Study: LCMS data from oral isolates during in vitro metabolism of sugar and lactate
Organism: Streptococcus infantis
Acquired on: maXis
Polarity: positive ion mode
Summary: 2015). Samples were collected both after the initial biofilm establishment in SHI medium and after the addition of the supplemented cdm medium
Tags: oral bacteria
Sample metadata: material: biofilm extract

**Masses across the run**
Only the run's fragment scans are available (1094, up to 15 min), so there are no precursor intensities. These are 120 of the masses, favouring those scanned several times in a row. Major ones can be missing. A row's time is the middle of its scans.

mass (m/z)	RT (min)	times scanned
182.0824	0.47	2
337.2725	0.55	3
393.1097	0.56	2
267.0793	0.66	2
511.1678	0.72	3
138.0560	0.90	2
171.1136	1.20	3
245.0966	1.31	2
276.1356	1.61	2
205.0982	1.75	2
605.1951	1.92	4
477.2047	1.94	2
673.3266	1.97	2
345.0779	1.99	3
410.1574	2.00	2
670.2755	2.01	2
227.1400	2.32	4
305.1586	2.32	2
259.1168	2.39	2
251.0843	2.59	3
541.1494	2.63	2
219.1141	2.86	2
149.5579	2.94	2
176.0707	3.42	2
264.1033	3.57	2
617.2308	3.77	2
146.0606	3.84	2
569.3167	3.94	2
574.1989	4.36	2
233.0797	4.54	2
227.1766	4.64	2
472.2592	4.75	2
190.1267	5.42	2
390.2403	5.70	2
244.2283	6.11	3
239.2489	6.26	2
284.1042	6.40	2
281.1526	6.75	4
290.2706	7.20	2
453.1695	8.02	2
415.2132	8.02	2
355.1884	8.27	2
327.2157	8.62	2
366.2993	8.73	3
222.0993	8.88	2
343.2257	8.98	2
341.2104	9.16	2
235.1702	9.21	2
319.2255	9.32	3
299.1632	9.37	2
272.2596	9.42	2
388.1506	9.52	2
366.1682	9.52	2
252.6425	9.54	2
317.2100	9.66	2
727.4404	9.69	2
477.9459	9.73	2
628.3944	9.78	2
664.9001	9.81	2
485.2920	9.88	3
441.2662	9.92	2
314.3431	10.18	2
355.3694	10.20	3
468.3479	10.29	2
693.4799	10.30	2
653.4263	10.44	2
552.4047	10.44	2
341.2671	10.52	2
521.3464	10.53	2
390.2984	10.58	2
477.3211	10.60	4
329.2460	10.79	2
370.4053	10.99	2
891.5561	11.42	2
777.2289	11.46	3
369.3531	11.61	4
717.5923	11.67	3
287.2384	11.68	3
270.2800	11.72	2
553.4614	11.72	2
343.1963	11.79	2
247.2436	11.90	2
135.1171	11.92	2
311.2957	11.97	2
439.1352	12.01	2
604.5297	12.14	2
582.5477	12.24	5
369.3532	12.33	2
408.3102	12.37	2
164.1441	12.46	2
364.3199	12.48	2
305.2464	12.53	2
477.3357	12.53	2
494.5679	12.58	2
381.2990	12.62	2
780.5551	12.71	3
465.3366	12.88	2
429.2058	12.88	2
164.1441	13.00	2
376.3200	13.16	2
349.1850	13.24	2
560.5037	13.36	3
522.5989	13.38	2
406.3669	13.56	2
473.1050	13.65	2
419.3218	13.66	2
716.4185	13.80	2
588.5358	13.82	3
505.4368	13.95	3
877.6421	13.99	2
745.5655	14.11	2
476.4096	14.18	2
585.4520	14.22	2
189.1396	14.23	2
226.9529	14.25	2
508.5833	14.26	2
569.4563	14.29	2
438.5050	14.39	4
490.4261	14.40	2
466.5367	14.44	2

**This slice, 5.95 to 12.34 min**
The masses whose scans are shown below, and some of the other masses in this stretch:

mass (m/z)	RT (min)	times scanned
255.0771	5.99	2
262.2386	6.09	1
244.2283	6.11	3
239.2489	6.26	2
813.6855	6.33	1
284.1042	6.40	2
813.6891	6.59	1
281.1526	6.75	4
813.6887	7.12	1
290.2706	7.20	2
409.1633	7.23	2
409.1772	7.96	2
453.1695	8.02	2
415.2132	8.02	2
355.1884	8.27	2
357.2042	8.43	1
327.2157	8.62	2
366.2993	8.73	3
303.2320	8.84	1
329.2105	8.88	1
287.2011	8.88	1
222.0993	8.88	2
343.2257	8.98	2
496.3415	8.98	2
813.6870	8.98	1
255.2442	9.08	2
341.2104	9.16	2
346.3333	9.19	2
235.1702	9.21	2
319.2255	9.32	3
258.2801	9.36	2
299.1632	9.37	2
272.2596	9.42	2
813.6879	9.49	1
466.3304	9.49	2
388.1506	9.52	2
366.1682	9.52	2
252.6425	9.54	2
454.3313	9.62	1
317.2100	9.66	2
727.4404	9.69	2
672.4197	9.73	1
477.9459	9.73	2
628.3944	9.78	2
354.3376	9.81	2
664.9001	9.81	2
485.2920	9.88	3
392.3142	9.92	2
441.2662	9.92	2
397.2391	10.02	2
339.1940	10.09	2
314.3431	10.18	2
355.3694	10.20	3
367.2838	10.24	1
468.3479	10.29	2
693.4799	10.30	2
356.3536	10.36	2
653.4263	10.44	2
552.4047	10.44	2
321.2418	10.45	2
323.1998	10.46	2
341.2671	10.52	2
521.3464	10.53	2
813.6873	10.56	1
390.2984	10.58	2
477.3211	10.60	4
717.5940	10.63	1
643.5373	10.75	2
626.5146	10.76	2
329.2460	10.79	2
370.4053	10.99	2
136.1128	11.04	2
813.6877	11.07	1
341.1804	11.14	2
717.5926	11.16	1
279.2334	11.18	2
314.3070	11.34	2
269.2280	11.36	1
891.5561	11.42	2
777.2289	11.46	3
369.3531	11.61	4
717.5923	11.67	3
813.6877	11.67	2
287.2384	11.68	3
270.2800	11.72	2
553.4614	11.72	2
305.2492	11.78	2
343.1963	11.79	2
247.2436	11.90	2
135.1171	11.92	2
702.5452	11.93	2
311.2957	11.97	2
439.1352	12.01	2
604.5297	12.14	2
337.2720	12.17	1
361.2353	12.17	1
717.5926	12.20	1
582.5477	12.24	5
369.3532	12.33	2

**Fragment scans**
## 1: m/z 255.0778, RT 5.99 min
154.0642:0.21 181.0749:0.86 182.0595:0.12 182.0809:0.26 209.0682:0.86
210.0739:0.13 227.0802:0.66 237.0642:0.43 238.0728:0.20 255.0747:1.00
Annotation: Ion C14H11N2O3+, likely [M+H]+ of C14H10N2O3; structure open. (p = 0.93).
Chance of each structure for C14H10N2O3 [M+H]+: 9% 9H-Pyrido(3,4-b)indole-3-carboxylic acid, 1-acetyl-, CC(=O)c1nc(C(=O)O)cc2c1[nH]c1ccccc12 | 8% O=C(O)c1cc2c([nH]c3ccccc32)c(C=CO)n1 (in silico) | 83% something else

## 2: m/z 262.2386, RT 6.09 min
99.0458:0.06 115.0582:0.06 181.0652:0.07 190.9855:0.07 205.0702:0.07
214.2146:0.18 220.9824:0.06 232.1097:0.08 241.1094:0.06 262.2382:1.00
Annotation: Ion formula C14H32NO3+; adduct and structure open. This scan alone may not settle the call.

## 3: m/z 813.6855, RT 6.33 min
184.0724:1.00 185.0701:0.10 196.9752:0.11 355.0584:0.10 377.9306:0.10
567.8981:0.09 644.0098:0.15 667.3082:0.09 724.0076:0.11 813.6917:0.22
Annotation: sphingomyelin; SM 42:2;O2; C47H93N2O6P; [M+H]+. Only the total of carbons and double bonds is known.

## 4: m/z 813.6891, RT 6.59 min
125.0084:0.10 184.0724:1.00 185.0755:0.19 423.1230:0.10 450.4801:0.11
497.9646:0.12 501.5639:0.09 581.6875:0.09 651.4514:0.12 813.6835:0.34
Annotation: Level 3: SM 42:2;O2 | C47H93N2O6P | [M+H]+.

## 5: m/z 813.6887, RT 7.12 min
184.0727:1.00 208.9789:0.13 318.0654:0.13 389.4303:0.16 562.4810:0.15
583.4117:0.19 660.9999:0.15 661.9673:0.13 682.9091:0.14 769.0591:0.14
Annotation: SM 42:2;O2, C47H93N2O6P, [M+H]+; sphingomyelin by its class-specific fragments.

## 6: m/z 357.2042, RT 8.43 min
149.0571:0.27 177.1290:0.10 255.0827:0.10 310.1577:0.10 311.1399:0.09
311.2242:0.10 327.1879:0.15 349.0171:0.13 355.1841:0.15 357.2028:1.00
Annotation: Best ion formula, uncertain: C20H30NaO4+. Another ion of the same compound would help confirm this.

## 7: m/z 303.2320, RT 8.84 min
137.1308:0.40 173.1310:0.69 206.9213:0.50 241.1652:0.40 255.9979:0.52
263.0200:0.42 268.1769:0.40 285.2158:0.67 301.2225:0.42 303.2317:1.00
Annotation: Best ion formula, uncertain: C20H31O2+. Some main peaks are unassigned, so the spectrum may be mixed.

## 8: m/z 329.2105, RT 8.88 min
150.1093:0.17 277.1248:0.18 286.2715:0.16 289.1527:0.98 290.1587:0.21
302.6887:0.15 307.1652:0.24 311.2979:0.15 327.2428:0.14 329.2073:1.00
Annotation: Unknown.

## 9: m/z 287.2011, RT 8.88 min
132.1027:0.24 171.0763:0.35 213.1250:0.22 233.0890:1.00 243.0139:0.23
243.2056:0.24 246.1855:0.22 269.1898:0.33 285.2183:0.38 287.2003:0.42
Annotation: Neutral losses: H2O to 269.1898.

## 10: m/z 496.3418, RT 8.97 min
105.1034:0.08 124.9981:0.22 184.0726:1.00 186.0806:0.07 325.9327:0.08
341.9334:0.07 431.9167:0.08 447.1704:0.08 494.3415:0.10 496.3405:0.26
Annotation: Ion formula C24H51NO7P+; adduct and structure open. (p = 0.96)

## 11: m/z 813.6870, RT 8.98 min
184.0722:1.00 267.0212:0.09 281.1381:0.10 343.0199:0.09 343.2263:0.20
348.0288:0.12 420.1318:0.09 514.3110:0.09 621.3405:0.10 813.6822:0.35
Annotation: [M+H]+ of SM 42:2;O2, C47H93N2O6P (rule-based lipid annotation).

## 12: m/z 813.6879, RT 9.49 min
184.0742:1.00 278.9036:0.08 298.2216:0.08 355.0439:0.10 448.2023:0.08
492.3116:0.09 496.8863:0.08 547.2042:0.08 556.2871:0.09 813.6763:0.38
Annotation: sphingomyelin; SM 42:2;O2; C47H93N2O6P; [M+H]+. Only the total of carbons and double bonds is known.

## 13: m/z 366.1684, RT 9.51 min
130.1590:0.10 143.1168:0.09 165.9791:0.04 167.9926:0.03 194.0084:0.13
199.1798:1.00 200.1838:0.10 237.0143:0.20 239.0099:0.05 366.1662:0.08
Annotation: Ion C18H28N3OS2+, likely [M+H]+ of C18H27N3OS2; structure open. (p = 0.96) Class: Benzothiazoles.

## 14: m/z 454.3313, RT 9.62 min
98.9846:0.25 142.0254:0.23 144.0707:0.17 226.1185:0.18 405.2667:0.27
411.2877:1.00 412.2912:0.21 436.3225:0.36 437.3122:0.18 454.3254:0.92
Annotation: Tentative formulas, best first: C22H49NO6P+, score 0.50. The first would be C22H48NO6P as [M+H]+. Under C22H49NO6P+: fragment formulas: 436.3225 C22H47NO5P+, 411.2877 C20H44O6P+.

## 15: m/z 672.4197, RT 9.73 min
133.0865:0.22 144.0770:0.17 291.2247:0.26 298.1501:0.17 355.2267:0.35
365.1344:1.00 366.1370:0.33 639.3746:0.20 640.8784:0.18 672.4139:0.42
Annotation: Tentative formulas, best first: C35H64NO7P2+, score 0.17.

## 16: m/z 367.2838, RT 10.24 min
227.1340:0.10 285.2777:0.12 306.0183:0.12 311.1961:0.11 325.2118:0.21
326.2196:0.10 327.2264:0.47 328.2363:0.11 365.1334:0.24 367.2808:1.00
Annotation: Unknown.

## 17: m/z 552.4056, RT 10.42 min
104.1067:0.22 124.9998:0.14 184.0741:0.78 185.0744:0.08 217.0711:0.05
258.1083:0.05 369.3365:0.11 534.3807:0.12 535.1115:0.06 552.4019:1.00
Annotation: Assigned product ions: 369.3365 C23H45O3+, 258.1083 C8H21NO6P+, 124.9998 C2H6O4P+, 104.1067 C5H14NO+. lysophosphatidylcholine; LPC 20:0; C28H58NO7P; [M+H]+.

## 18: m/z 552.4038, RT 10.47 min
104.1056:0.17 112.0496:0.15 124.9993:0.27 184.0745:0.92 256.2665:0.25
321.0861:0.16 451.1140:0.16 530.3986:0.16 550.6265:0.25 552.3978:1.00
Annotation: [M+H]+ of LPC 20:0, C28H58NO7P (rule-based lipid annotation). The spectrum gives chain length, not branching or attachment site.

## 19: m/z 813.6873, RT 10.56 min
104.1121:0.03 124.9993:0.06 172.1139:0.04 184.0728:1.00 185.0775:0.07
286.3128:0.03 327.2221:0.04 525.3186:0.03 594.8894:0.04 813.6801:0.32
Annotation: [M+H]+ of SM 42:2;O2, C47H93N2O6P (rule-based lipid annotation). Sum composition; the individual chains are not resolved.

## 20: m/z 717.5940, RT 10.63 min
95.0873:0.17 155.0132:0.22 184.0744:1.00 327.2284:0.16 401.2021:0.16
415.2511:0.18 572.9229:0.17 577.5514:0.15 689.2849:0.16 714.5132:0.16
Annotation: [M+H]+ of SM 35:1;O2, C40H81N2O6P (rule-based lipid annotation).

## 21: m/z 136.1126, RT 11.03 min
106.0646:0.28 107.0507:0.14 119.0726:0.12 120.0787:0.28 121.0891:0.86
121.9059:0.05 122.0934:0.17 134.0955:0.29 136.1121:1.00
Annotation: Assigned product ions: 120.0787 C8H10N+, 106.0646 C7H8N+. Ion formula C9H14N+; adduct and structure open. (p = 1.00) Class: Pyridines and derivatives.

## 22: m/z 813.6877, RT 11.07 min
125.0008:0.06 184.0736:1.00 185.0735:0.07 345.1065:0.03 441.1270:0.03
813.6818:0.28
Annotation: Fragments are those of a sphingomyelin. Mass fits SM 42:2;O2, C47H93N2O6P, as [M+H]+. Sum composition; the individual chains are not resolved.

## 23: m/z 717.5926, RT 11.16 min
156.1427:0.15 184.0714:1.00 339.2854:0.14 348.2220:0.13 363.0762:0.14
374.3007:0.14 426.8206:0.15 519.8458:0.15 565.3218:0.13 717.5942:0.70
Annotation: sphingomyelin; SM 35:1;O2; C40H81N2O6P; [M+H]+.

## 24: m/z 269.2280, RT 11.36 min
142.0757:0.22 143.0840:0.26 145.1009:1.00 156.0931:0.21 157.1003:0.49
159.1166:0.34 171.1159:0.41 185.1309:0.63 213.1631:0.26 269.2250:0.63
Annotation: Ion formula C20H29+; adduct and structure open. (p = 1.00)

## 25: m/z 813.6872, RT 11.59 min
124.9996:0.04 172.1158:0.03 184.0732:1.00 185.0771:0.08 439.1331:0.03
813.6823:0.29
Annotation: sphingomyelin; SM 42:2;O2; C47H93N2O6P; [M+H]+.

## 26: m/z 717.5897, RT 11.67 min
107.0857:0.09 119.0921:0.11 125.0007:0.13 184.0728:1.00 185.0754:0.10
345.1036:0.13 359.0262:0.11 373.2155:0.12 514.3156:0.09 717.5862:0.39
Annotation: Assigned ions: 184.0728 C5H15NO4P+, 125.0007 C2H6O4P+. Fragments are those of a sphingomyelin. Mass fits SM 35:1;O2, C40H81N2O6P, as [M+H]+.

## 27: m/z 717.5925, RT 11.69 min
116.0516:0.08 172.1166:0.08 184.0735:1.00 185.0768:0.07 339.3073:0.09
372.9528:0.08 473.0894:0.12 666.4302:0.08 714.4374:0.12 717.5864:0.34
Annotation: SM 35:1;O2, C40H81N2O6P, [M+H]+; sphingomyelin by its class-specific fragments.

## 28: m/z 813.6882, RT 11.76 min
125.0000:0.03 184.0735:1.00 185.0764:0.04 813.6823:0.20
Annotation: Level 3: SM 42:2;O2 | C47H93N2O6P | [M+H]+.

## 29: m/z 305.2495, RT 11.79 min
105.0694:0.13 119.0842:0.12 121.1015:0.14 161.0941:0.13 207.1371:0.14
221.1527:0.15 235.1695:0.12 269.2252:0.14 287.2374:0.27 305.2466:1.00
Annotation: C20H32O2, [M+H]+: FA 20:4 or an isomer (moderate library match). (fatty acid)

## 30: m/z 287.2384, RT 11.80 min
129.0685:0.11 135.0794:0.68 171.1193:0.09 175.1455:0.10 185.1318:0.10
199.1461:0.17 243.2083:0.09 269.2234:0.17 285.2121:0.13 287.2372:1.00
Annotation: Ion formula C20H31O+; adduct and structure open. (p = 0.94)

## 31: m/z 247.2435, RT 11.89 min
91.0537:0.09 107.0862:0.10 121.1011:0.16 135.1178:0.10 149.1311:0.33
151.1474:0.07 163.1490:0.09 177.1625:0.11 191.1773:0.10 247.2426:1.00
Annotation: Assigned product ions: 191.1773 C14H23+, 177.1625 C13H21+, 149.1311 C11H17+, 135.1178 C10H15+, 121.1011 C9H13+, 107.0862 C8H11+. Ion formula C18H31+; adduct and structure open. (p = 0.94)

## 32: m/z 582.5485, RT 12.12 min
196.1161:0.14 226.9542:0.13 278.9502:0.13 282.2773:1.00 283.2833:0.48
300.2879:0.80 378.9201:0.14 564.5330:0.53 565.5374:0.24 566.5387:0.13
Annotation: Ion formula C36H72NO4+; adduct and structure open. (p = 0.97) Class: Sphingolipids.

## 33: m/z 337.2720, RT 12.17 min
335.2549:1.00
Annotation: Tentative formulas, best first: C21H37O3+, score 0.11.

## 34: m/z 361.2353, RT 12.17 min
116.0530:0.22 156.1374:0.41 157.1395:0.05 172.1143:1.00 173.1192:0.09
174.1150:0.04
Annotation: Best ion formula, uncertain: C18H37N2OS2+. (p = 0.57).
Chance of each structure for C18H36N2OS2 [M+H]+: 14% CCCCN(CCCC)C(=S)OC(=S)N(CCCC)CCCC (in silico) | 86% something else

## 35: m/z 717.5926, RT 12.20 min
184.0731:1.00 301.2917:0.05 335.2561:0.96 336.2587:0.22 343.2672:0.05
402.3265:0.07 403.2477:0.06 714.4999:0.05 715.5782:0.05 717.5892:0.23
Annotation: Level 3: SM 35:1;O2 | C40H81N2O6P | [M+H]+.

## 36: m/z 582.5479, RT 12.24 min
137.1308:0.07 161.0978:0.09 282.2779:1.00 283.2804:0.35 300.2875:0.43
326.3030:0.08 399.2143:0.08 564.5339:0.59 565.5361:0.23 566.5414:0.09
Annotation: Ion C36H72NO4+, likely [M+H]+ of C36H71NO4; structure open. (p = 0.91)

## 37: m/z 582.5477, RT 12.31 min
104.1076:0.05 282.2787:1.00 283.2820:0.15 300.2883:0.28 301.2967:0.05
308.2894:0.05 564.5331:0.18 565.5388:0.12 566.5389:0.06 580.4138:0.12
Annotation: Ion C36H72NO4+, likely [M+H]+ of C36H71NO4; structure open. (p = 0.93)

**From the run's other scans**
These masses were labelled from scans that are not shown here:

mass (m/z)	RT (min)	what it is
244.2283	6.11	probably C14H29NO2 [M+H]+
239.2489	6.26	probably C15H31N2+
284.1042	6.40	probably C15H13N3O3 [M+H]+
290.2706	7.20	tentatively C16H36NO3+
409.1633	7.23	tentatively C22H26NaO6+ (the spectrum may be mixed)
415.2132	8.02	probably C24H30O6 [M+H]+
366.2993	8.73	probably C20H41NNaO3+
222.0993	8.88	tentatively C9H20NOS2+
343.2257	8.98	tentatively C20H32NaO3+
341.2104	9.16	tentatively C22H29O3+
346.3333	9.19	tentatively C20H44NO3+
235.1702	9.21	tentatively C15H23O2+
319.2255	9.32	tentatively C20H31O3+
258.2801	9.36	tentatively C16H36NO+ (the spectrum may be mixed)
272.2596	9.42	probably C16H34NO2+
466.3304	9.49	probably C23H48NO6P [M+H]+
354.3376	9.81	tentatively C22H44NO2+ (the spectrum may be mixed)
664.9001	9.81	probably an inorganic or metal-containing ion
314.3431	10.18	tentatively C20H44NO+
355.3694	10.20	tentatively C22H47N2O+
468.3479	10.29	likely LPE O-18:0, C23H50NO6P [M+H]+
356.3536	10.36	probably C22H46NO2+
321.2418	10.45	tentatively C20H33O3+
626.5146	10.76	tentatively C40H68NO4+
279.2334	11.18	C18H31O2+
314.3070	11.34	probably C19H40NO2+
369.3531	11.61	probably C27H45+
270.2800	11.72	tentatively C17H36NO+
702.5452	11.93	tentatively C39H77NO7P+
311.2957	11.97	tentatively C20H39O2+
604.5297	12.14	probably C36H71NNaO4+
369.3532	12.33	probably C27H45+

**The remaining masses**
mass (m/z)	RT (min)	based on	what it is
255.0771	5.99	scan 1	probably C14H10N2O3 [M+H]+
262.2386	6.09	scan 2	probably C14H32NO3+
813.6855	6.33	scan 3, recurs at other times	SM 42:2;O2, C47H93N2O6P [M+H]+ (perhaps background, or a peak's tail)
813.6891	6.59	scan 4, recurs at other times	SM 42:2;O2, C47H93N2O6P [M+H]+ (perhaps background, or a peak's tail)
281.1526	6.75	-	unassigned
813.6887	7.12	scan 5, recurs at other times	SM 42:2;O2, C47H93N2O6P [M+H]+ (perhaps background, or a peak's tail)
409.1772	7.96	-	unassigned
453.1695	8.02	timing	probably [M+K]+ of the molecule that gives 415.2132 (C24H30O6)
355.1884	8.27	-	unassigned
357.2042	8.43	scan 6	tentatively C20H30NaO4+
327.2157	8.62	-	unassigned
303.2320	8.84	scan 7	tentatively C20H31O2+ (the spectrum may be mixed)
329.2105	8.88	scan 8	unassigned
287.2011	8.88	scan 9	unassigned
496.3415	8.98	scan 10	C24H51NO7P+
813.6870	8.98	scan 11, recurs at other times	SM 42:2;O2, C47H93N2O6P [M+H]+ (perhaps background, or a peak's tail)
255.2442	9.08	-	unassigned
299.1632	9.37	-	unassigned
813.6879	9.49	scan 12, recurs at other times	SM 42:2;O2, C47H93N2O6P [M+H]+ (perhaps background, or a peak's tail)
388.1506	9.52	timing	probably [M+Na]+ of the molecule that gives 366.1682 (C18H27N3OS2)
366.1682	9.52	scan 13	probably C18H27N3OS2 [M+H]+
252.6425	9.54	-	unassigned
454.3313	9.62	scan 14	unassigned
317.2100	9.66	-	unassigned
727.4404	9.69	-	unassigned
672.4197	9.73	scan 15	unassigned
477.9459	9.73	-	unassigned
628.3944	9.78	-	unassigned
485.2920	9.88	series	likely a PEG-type polymer or detergent, one of a series with steps of C2H4O
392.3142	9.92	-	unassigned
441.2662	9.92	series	likely a PEG-type polymer or detergent, one of a series with steps of C2H4O
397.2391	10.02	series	likely a PEG-type polymer or detergent, one of a series with steps of C2H4O
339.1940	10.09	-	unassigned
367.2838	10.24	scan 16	unassigned
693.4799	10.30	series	likely a PEG-type polymer or detergent, one of a series with steps of C2H4O
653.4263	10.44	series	likely a PEG-type polymer or detergent, one of a series with steps of C2H4O
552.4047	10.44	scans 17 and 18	LPC 20:0, C28H58NO7P [M+H]+
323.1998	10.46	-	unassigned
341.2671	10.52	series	likely a PEG-type polymer or detergent, one of a series with steps of C2H4O
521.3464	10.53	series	likely a PEG-type polymer or detergent, one of a series with steps of C2H4O
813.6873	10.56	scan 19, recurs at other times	SM 42:2;O2, C47H93N2O6P [M+H]+ (perhaps background, or a peak's tail)
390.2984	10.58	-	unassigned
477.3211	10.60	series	likely a PEG-type polymer or detergent, one of a series with steps of C2H4O
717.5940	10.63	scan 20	SM 35:1;O2, C40H81N2O6P [M+H]+
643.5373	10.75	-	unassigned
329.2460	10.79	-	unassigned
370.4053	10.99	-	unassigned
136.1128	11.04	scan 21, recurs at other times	C9H14N+ (perhaps background, or a peak's tail)
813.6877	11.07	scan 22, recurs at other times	SM 42:2;O2, C47H93N2O6P [M+H]+ (perhaps background, or a peak's tail)
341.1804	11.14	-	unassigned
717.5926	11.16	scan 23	SM 35:1;O2, C40H81N2O6P [M+H]+
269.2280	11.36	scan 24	C20H29+
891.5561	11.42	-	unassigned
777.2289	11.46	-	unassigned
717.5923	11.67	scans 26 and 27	SM 35:1;O2, C40H81N2O6P [M+H]+
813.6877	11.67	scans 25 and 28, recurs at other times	SM 42:2;O2, C47H93N2O6P [M+H]+ (perhaps background, or a peak's tail)
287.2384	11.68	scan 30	C20H31O+
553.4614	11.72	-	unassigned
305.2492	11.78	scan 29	tentatively FA 20:4 or an isomer, C20H32O2 [M+H]+
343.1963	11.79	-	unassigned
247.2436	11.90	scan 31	C18H31+
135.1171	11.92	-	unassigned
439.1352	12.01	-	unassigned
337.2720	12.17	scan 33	unassigned
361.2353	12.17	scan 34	tentatively C18H37N2OS2+
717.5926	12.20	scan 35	SM 35:1;O2, C40H81N2O6P [M+H]+
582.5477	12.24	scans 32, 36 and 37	probably C36H71NO4 [M+H]+

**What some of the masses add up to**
- At 8.02 min, 2 masses probably come from one molecule, C24H30O6: 415.2132 [M+H]+ and 453.1695 [M+K]+.
- At 9.52 min, 2 masses probably come from one molecule, C18H27N3OS2: 366.1682 [M+H]+ and 388.1506 [M+Na]+.